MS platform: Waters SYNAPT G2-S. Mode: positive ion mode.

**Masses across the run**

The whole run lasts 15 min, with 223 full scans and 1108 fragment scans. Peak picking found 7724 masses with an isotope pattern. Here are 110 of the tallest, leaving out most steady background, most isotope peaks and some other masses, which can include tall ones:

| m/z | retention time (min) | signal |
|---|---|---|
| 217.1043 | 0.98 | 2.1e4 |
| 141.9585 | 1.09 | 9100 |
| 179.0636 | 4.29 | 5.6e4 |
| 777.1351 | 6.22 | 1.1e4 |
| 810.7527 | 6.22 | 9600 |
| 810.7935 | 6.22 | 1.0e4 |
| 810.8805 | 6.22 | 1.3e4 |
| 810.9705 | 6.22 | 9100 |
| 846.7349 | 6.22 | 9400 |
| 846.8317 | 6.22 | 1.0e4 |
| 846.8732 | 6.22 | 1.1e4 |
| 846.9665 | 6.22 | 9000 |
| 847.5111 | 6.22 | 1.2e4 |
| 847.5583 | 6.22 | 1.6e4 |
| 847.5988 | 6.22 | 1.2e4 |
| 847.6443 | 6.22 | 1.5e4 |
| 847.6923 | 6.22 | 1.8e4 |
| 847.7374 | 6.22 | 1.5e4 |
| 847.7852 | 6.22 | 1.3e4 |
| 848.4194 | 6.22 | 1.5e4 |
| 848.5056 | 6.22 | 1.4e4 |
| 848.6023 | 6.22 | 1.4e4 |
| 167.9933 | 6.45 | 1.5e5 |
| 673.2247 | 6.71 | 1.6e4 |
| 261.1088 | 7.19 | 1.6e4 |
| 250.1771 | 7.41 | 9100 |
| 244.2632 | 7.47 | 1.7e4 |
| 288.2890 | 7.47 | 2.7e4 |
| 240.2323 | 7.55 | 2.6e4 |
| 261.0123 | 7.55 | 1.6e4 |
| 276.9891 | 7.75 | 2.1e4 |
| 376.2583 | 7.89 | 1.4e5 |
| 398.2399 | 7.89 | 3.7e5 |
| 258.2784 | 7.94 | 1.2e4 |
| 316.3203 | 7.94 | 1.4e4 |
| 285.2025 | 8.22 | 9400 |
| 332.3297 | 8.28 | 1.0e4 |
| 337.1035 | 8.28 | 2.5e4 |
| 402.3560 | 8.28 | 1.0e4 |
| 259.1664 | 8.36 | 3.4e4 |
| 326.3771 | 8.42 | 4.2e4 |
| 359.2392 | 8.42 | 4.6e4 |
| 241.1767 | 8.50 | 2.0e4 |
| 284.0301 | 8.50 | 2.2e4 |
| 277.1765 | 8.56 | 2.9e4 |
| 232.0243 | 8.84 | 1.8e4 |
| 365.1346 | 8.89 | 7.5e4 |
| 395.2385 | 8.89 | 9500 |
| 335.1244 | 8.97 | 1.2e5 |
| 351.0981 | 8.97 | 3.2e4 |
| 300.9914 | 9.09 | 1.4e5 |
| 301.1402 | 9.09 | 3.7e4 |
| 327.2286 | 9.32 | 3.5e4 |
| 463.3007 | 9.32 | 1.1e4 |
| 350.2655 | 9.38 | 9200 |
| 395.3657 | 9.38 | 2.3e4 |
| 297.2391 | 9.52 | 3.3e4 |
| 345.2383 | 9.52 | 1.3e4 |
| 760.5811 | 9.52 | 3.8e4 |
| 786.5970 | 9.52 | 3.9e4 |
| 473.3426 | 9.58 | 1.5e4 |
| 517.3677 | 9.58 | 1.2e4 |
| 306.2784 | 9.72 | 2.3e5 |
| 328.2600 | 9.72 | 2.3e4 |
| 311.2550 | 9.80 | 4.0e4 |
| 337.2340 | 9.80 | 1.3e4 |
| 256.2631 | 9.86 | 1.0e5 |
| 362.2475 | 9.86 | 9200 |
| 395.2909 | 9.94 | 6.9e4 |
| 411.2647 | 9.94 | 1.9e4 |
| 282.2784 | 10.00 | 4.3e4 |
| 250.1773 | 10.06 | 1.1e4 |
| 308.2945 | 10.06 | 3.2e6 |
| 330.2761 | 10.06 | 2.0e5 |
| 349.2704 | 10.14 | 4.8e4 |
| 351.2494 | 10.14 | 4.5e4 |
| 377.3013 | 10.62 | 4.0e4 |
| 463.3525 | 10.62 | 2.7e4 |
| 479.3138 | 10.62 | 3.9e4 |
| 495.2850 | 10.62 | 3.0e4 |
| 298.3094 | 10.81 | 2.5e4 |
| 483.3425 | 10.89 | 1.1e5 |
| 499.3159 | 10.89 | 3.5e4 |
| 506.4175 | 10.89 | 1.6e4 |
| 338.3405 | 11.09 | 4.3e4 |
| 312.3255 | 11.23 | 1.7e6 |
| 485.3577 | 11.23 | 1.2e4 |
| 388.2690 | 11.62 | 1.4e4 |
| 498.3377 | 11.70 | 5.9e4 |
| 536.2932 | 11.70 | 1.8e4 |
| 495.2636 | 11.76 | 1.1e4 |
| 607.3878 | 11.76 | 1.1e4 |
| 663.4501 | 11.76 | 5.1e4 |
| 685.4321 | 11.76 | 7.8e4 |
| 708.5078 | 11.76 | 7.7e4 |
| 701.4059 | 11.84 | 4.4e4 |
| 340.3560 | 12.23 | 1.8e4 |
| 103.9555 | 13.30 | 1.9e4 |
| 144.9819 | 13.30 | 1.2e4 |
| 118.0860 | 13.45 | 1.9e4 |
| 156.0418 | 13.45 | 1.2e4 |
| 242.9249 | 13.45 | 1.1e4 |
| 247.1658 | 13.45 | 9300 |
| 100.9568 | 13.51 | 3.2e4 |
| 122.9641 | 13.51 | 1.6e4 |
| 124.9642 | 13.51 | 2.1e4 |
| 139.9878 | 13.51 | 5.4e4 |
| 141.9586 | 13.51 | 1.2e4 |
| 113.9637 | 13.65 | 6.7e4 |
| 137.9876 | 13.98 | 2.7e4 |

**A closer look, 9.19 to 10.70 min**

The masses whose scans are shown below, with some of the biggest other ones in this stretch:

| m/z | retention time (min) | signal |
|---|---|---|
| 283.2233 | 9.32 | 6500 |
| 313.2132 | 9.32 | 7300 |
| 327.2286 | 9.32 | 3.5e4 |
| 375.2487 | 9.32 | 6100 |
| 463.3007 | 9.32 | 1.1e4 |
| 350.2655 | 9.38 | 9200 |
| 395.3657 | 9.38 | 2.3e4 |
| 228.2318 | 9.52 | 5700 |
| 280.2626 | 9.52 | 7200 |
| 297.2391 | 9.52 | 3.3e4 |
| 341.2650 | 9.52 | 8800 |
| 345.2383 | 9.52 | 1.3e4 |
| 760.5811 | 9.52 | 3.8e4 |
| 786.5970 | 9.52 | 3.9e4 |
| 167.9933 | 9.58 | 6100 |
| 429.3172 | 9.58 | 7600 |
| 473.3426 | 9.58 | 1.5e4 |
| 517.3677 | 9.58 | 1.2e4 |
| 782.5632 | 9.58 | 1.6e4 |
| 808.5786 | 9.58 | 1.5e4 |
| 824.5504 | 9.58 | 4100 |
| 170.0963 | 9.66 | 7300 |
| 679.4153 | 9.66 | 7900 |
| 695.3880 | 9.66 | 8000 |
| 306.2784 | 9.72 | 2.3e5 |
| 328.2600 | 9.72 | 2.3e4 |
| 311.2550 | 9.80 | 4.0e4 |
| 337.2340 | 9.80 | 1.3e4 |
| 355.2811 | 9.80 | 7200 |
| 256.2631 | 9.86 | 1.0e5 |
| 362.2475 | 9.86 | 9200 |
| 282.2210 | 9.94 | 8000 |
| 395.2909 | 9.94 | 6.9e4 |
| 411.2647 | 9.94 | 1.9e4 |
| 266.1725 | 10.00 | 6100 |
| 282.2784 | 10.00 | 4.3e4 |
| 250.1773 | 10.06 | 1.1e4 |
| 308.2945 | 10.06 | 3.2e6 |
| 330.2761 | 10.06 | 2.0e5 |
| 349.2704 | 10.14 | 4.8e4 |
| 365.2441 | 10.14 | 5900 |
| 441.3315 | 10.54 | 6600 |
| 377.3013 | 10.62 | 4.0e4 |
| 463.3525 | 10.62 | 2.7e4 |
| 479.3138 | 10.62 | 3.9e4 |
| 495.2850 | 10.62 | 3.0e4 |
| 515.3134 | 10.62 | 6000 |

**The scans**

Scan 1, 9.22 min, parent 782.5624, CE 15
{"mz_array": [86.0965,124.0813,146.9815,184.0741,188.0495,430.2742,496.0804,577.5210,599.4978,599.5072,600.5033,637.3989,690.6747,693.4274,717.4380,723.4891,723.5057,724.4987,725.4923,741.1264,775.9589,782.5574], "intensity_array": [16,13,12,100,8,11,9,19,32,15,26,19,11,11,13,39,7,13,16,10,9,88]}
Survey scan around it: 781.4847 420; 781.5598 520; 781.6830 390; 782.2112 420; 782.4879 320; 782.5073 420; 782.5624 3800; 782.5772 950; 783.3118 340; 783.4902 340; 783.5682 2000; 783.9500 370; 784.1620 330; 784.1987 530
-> Mass differences fit C3H9N to 723.4891. Formula: undetermined. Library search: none. The spectrum may be mixed.

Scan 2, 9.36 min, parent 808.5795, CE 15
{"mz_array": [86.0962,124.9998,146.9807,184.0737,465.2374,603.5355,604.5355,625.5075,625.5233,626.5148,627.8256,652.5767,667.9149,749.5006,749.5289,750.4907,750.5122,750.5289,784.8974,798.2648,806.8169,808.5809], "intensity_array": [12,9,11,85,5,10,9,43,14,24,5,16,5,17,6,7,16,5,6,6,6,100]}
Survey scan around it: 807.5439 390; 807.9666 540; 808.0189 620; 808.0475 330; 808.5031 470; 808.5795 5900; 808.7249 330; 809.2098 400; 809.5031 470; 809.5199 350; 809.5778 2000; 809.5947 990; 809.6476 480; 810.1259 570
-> Best ion formula, uncertain: C44H84NNaO8P+. Confidence 0.75. Class: Glycerophospholipids. The spectrum may be mixed.
Annotated peaks: 86.0962 C5H12N+ | 465.2374 C23H39NaO6P+ | 625.5233 C41H69O4+ | 808.5809 precursor

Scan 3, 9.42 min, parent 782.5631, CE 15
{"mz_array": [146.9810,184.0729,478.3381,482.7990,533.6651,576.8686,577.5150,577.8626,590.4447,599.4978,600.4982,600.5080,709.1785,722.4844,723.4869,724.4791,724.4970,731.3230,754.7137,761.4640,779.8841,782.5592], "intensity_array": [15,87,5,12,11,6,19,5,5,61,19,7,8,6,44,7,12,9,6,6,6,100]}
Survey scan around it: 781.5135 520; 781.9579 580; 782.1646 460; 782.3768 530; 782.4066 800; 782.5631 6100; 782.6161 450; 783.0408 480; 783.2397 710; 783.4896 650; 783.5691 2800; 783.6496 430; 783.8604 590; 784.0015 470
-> Formula: undetermined. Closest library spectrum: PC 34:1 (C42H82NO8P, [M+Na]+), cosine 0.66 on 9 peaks; too weak to name it. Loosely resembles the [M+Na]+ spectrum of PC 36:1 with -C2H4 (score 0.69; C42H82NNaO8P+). The spectrum may be mixed.

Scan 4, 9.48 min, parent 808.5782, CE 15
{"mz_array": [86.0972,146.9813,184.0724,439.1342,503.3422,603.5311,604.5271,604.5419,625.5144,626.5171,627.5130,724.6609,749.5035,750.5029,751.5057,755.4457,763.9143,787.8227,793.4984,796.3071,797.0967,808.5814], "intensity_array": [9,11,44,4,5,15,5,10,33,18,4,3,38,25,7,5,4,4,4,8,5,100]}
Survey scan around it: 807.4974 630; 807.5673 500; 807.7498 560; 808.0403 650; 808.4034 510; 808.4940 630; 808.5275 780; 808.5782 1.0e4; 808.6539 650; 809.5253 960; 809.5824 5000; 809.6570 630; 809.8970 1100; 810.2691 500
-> Best ion formula, uncertain: C44H84NNaO8P+. Confidence 0.83. Class: Glycerophospholipids. The spectrum may be mixed.
Annotated peaks: 86.0972 C5H12N+ | 146.9813 C2H5NaO4P+ | 750.5029 C40H74NNaO8P+ | 808.5814 precursor

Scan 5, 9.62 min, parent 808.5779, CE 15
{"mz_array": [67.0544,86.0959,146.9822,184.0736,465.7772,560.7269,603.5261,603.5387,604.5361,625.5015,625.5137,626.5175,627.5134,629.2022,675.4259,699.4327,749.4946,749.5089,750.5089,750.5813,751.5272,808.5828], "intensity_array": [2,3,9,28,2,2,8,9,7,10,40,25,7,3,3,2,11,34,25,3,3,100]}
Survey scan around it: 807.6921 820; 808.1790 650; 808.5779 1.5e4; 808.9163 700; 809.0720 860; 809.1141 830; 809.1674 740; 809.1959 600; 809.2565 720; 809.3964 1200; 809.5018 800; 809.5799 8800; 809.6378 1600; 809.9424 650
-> Best ion formula, uncertain: C44H84NNaO8P+. Confidence 0.86. Class: Glycerophospholipids. The spectrum may be mixed.
Annotated peaks: 67.0544 C5H7+ | 86.0959 C5H12N+ | 146.9822 C2H5NaO4P+ | 749.5089 C41H75NaO8P+ | 750.5089 C40H74NNaO8P+ | 751.5272 C41H77NaO8P+ | 808.5828 precursor

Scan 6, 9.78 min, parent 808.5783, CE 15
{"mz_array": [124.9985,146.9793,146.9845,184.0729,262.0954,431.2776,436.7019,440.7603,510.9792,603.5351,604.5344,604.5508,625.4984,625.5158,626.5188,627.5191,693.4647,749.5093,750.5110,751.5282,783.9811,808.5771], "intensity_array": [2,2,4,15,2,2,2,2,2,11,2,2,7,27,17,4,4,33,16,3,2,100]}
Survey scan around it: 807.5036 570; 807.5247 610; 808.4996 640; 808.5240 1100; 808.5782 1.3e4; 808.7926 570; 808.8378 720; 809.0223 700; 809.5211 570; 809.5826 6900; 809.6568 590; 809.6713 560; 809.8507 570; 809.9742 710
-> Mass differences fit C3H9N to 749.5093. Formula: undetermined. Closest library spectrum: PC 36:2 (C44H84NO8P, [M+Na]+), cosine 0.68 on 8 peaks; too weak to name it. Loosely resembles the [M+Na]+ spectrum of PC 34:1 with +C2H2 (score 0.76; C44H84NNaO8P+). The spectrum may be mixed.

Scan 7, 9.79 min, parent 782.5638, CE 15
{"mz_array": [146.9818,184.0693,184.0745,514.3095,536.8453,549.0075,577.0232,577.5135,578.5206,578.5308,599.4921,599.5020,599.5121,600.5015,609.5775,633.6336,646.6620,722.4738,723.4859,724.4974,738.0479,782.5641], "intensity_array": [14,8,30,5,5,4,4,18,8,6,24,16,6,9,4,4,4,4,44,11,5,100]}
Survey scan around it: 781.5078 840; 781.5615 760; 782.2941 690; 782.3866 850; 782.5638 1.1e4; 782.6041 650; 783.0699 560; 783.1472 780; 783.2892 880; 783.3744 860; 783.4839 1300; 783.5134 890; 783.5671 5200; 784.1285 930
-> Best ion formula, uncertain: C42H82NNaO8P+. Confidence 0.86. Class: Glycerophospholipids. The spectrum may be mixed.
Annotated peaks: 146.9818 C2H5NaO4P+ | 599.5121 C34H73NaO4P+ | 782.5641 precursor

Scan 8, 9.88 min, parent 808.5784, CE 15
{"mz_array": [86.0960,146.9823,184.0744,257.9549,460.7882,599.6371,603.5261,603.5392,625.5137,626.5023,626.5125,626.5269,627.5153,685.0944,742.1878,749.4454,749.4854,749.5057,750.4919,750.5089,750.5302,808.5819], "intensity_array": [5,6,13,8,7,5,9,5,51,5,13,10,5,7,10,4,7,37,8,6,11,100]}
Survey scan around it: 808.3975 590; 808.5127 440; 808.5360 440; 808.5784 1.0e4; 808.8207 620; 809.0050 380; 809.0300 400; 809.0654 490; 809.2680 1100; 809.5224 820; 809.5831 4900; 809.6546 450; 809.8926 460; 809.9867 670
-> Best ion formula, uncertain: C44H84NNaO8P+. Confidence 0.82. Class: Glycerophospholipids.
Annotated peaks: 86.0960 C5H12N+ | 146.9823 C2H5NaO4P+ | 749.5057 C41H75NaO8P+ | 808.5819 precursor

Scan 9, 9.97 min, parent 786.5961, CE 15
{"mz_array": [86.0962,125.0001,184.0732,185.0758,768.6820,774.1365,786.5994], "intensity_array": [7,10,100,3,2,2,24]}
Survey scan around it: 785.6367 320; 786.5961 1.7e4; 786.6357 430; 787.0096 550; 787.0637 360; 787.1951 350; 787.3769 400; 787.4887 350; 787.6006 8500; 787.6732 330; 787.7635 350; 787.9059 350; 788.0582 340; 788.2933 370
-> This mass peaks at the same time as that of scan 2, and the two masses fit one molecule, C44H84NO8P, as [M+Na]+ there and [M+H]+ here. PC 36:2, C44H84NO8P, [M+H]+; phosphatidylcholine by its class-specific fragments.
Annotated peaks: 86.0962 C5H12N+ | 125.0001 C2H6O4P+ | 184.0732 C5H15NO4P+ | 786.5994 precursor

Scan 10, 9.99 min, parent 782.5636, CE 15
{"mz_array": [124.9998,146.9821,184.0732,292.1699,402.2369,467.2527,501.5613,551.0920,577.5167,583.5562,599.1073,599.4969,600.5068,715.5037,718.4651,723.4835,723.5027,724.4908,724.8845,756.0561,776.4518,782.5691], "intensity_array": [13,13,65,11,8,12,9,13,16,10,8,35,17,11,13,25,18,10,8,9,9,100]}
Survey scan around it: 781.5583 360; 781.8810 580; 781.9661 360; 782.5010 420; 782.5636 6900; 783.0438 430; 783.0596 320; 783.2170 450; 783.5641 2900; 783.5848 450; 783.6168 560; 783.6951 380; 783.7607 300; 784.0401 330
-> Best ion formula, uncertain: C42H82NNaO8P+. Confidence 0.75. Class: Glycerophospholipids.
Annotated peaks: 146.9821 C2H5NaO4P+ | 292.1699 C20H22NO+ | 467.2527 C23H41NaO6P+ | 600.5068 C33H72NNaO4P+ | 724.4908 C38H72NNaO8P+ | 782.5691 precursor

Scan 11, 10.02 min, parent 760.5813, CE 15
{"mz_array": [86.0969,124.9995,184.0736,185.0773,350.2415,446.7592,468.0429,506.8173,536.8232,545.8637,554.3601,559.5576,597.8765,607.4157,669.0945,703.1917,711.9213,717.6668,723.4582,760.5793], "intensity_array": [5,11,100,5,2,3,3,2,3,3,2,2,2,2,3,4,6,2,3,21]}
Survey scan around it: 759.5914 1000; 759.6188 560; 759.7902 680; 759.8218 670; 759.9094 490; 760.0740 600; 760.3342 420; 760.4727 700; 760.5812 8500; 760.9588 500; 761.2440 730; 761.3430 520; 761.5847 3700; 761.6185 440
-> Likely formula C42H82NO8P ([M+H]+, ion C42H83NO8P+). Confidence 0.87. Class: Glycerophospholipids. This scan alone may not settle the call. The spectrum may be mixed.
Annotated peaks: 86.0969 C5H12N+ | 124.9995 C2H6O4P+ | 184.0736 C5H15NO4P+ | 760.5793 precursor

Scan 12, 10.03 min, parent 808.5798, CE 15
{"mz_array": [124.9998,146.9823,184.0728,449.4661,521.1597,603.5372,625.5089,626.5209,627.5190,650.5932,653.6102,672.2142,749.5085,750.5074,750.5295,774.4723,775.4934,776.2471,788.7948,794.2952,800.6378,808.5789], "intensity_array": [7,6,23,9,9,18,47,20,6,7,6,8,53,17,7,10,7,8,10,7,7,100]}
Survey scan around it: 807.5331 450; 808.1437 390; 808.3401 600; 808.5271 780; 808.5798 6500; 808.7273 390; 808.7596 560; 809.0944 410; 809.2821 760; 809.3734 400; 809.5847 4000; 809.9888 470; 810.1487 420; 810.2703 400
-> Elutes with scan 9, and the two masses fit one molecule, C44H84NO8P, as [M+H]+ there and [M+Na]+ here. That would make the ion C44H84NNaO8P+.
Annotated peaks: 146.9823 C2H5NaO4P+ | 749.5085 C41H75NaO8P+ | 750.5074 C40H74NNaO8P+ | 808.5789 precursor

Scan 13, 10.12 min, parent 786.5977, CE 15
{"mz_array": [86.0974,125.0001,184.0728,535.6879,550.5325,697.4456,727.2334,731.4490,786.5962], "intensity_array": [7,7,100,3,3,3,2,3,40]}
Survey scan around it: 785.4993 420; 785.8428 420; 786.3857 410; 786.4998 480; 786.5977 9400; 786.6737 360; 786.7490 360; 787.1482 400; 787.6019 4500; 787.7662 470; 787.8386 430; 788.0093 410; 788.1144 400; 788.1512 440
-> This mass peaks at the same time as that of scan 2, and together they fit one molecule, C44H84NO8P, as [M+Na]+ there and [M+H]+ here. phosphatidylcholine; PC 36:2; C44H84NO8P; [M+H]+.
Annotated peaks: 86.0974 C5H12N+ | 125.0001 C2H6O4P+ | 184.0728 C5H15NO4P+ | 786.5962 precursor

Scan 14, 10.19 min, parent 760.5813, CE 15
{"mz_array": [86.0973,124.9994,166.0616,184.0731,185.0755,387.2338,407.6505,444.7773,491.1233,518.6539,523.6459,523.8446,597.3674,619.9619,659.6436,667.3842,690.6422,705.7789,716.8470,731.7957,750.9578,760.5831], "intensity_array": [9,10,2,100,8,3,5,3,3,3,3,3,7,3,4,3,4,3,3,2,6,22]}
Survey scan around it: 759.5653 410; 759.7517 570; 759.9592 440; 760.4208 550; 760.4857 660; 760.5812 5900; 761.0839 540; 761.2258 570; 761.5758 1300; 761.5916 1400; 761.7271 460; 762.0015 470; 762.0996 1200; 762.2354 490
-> Probably PC 34:1, C42H82NO8P, as [M+H]+. Confidence 0.75. The spectrum may be mixed.
Annotated peaks: 86.0973 C5H12N+ | 124.9994 C2H6O4P+ | 184.0731 C5H15NO4P+ | 760.5831 precursor

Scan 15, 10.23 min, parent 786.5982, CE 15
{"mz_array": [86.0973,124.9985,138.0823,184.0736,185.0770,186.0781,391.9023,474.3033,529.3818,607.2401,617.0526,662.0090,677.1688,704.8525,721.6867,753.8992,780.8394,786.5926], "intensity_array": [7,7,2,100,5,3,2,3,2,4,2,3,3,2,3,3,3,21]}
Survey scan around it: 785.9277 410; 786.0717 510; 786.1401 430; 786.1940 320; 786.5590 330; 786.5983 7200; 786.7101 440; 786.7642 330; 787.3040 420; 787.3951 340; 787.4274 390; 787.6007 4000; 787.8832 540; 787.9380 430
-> This mass peaks at the same time as that of scan 2, and together they fit one molecule, C44H84NO8P, as [M+Na]+ there and [M+H]+ here. So this ion is probably C44H85NO8P+.
Annotated peaks: 86.0973 C5H12N+ | 184.0736 C5H15NO4P+

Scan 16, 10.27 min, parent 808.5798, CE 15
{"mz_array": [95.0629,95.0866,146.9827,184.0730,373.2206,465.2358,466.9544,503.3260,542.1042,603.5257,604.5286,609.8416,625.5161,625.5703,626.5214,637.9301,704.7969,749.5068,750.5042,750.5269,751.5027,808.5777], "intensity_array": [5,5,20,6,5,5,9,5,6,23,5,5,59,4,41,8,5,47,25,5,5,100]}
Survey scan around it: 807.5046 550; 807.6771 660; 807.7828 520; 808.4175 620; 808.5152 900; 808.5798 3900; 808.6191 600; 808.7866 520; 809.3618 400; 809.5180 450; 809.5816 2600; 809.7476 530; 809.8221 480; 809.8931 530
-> This mass peaks at the same time as that of scan 9, and the two masses fit one molecule, C44H84NO8P, as [M+H]+ there and [M+Na]+ here. That would make the ion C44H84NNaO8P+.
Annotated peaks: 95.0866 C7H11+ | 146.9827 C2H5NaO4P+ | 465.2358 C23H39NaO6P+ | 503.3260 C28H49NaO4P+ | 749.5068 C41H75NaO8P+ | 750.5042 C40H74NNaO8P+ | 808.5777 precursor

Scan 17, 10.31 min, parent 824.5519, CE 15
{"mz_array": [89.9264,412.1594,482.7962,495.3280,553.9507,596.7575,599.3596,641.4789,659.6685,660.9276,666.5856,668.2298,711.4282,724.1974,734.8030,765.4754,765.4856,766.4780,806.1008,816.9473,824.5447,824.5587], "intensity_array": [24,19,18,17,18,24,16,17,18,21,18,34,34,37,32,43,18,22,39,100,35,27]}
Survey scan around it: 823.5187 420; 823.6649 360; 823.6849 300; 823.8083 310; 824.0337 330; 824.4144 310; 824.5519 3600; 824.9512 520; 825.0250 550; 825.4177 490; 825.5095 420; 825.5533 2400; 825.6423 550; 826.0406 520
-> This mass peaks at the same time as that of scan 9, and together they fit one molecule, C44H84NO8P, as [M+H]+ there and [M+K]+ here. That would make the ion C44H84KNO8P+.

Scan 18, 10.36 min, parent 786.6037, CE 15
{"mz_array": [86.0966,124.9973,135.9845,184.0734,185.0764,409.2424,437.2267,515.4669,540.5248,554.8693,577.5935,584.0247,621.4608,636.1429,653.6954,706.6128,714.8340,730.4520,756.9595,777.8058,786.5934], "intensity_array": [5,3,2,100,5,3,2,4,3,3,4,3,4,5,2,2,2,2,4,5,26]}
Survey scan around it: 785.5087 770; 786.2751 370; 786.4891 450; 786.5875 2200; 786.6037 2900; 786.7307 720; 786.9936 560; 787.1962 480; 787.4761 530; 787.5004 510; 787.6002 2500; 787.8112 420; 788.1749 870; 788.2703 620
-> This mass peaks at the same time as that of scan 2, and the two masses fit one molecule, C44H84NO8P, as [M+Na]+ there and [M+H]+ here. The ion is then C44H85NO8P+.
Annotated peaks: 86.0966 C5H12N+ | 184.0734 C5H15NO4P+ | 786.5934 precursor

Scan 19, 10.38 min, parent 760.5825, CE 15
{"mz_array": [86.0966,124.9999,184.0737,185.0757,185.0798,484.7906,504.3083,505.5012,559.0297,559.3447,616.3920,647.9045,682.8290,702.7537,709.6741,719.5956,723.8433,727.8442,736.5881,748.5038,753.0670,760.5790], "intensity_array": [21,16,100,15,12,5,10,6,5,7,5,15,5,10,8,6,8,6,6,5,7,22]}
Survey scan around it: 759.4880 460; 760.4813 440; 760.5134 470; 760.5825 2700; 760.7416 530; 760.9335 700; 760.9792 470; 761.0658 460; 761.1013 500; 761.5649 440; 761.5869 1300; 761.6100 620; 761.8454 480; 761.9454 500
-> Likely formula C42H82NO8P ([M+H]+, ion C42H83NO8P+). Confidence 0.91. Class: Glycerophospholipids. The spectrum may be mixed.
Annotated peaks: 86.0966 C5H12N+ | 124.9999 C2H6O4P+ | 184.0737 C5H15NO4P+ | 504.3083 C25H47NO7P+ | 505.5012 C34H65O2+ | 760.5790 precursor

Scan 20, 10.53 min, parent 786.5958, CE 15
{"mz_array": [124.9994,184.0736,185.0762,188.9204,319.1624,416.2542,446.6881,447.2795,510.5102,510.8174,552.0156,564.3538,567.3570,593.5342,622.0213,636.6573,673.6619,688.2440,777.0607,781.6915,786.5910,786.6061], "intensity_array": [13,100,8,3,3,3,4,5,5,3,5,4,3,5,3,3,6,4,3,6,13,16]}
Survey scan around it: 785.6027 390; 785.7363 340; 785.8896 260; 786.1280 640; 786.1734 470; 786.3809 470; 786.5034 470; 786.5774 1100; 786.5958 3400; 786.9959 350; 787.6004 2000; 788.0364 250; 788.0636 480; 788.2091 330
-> This mass peaks at the same time as that of scan 2, and the two masses fit one molecule, C44H84NO8P, as [M+Na]+ there and [M+H]+ here. The ion is then C44H85NO8P+.
Annotated peaks: 124.9994 C2H6O4P+ | 184.0736 C5H15NO4P+ | 593.5342 C41H69O2+ | 786.6061 precursor

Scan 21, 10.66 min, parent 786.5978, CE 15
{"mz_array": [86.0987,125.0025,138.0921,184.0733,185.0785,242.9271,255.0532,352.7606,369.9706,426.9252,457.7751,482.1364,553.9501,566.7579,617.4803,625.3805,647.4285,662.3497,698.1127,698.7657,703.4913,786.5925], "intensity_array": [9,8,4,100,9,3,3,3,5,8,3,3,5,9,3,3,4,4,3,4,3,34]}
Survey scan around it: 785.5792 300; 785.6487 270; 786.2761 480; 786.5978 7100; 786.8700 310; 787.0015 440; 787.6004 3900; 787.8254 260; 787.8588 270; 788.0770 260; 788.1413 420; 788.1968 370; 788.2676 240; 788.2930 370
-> This mass peaks at the same time as that of scan 2, and together they fit one molecule, C44H84NO8P, as [M+Na]+ there and [M+H]+ here. [M+H]+ of PC 36:2, C44H84NO8P (rule-based lipid annotation). Sum composition; the individual chains are not resolved.
Annotated peaks: 138.0921 C8H12NO+ | 184.0733 C5H15NO4P+

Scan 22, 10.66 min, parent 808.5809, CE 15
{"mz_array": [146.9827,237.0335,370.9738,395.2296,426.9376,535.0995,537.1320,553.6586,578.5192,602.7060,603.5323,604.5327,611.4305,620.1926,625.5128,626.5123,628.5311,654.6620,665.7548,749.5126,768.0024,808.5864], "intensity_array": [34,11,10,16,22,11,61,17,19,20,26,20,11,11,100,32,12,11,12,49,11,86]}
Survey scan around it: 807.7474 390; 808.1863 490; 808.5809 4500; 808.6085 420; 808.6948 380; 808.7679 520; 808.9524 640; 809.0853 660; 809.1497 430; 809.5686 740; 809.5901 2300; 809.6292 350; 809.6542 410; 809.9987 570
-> This mass peaks at the same time as that of scan 9, and together they fit one molecule, C44H84NO8P, as [M+H]+ there and [M+Na]+ here. A weak lead: PC O-36:3;O, C44H84NO8P, [M+Na]+. Confidence 0.58. The spectrum may be mixed.
Annotated peaks: 146.9827 C2H5NaO4P+ | 749.5126 C41H75NaO8P+ | 808.5864 precursor

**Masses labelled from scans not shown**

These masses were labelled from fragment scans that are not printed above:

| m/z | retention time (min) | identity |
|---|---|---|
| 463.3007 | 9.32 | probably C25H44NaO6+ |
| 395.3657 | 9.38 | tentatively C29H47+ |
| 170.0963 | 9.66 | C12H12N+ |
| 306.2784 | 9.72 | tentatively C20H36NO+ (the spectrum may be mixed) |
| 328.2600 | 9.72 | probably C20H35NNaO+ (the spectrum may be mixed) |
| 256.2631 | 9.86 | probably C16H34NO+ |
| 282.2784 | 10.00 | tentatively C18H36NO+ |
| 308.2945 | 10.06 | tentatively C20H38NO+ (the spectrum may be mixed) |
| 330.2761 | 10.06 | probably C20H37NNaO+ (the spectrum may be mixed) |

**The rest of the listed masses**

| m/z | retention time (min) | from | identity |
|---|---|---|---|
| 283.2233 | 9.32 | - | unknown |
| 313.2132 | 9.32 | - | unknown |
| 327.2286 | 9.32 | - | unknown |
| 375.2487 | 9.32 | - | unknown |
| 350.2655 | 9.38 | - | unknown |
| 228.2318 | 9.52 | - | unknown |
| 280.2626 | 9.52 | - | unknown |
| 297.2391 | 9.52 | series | probably an ethoxylated polymer, in a series with steps of C2H4O |
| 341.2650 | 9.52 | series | probably an ethoxylated polymer, in a series with steps of C2H4O |
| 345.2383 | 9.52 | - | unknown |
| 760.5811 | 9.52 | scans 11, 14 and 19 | likely PC 34:1, C42H82NO8P [M+H]+ (the spectrum may be mixed) |
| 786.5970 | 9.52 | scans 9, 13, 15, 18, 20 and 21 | PC 36:2, C44H84NO8P [M+H]+ |
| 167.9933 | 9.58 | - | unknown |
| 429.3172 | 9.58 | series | probably an ethoxylated polymer, in a series with steps of C2H4O |
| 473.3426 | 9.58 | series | probably an ethoxylated polymer, in a series with steps of C2H4O |
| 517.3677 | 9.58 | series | probably an ethoxylated polymer, in a series with steps of C2H4O |
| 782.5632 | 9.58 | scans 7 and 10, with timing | probably [M+Na]+ of the molecule that gives 760.5811 (likely PC 34:1) |
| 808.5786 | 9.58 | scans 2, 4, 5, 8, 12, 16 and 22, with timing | probably [M+Na]+ of the molecule that gives 786.5970 (PC 36:2) |
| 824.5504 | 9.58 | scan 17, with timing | probably [M+K]+ of the molecule that gives 786.5970 (PC 36:2) |
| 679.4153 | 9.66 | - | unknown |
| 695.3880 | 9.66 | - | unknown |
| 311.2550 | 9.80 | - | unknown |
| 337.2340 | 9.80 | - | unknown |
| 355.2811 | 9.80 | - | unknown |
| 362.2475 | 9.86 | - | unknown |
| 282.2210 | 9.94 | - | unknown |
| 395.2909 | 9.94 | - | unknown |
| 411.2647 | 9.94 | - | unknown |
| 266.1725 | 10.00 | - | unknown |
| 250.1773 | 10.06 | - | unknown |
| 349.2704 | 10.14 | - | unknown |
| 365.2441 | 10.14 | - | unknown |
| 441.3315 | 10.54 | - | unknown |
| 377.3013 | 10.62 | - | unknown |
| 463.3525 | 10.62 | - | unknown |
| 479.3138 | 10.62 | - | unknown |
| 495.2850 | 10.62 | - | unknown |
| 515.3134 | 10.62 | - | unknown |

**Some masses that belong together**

- At 9.52 min, 3 masses probably come from one molecule, PC 36:2 (C44H84NO8P): 786.5970 [M+H]+, 808.5786 [M+Na]+ and 824.5504 [M+K]+.
- At 9.52 min, 2 masses probably come from one molecule, likely PC 34:1 (C42H82NO8P): 760.5811 [M+H]+ and 782.5632 [M+Na]+.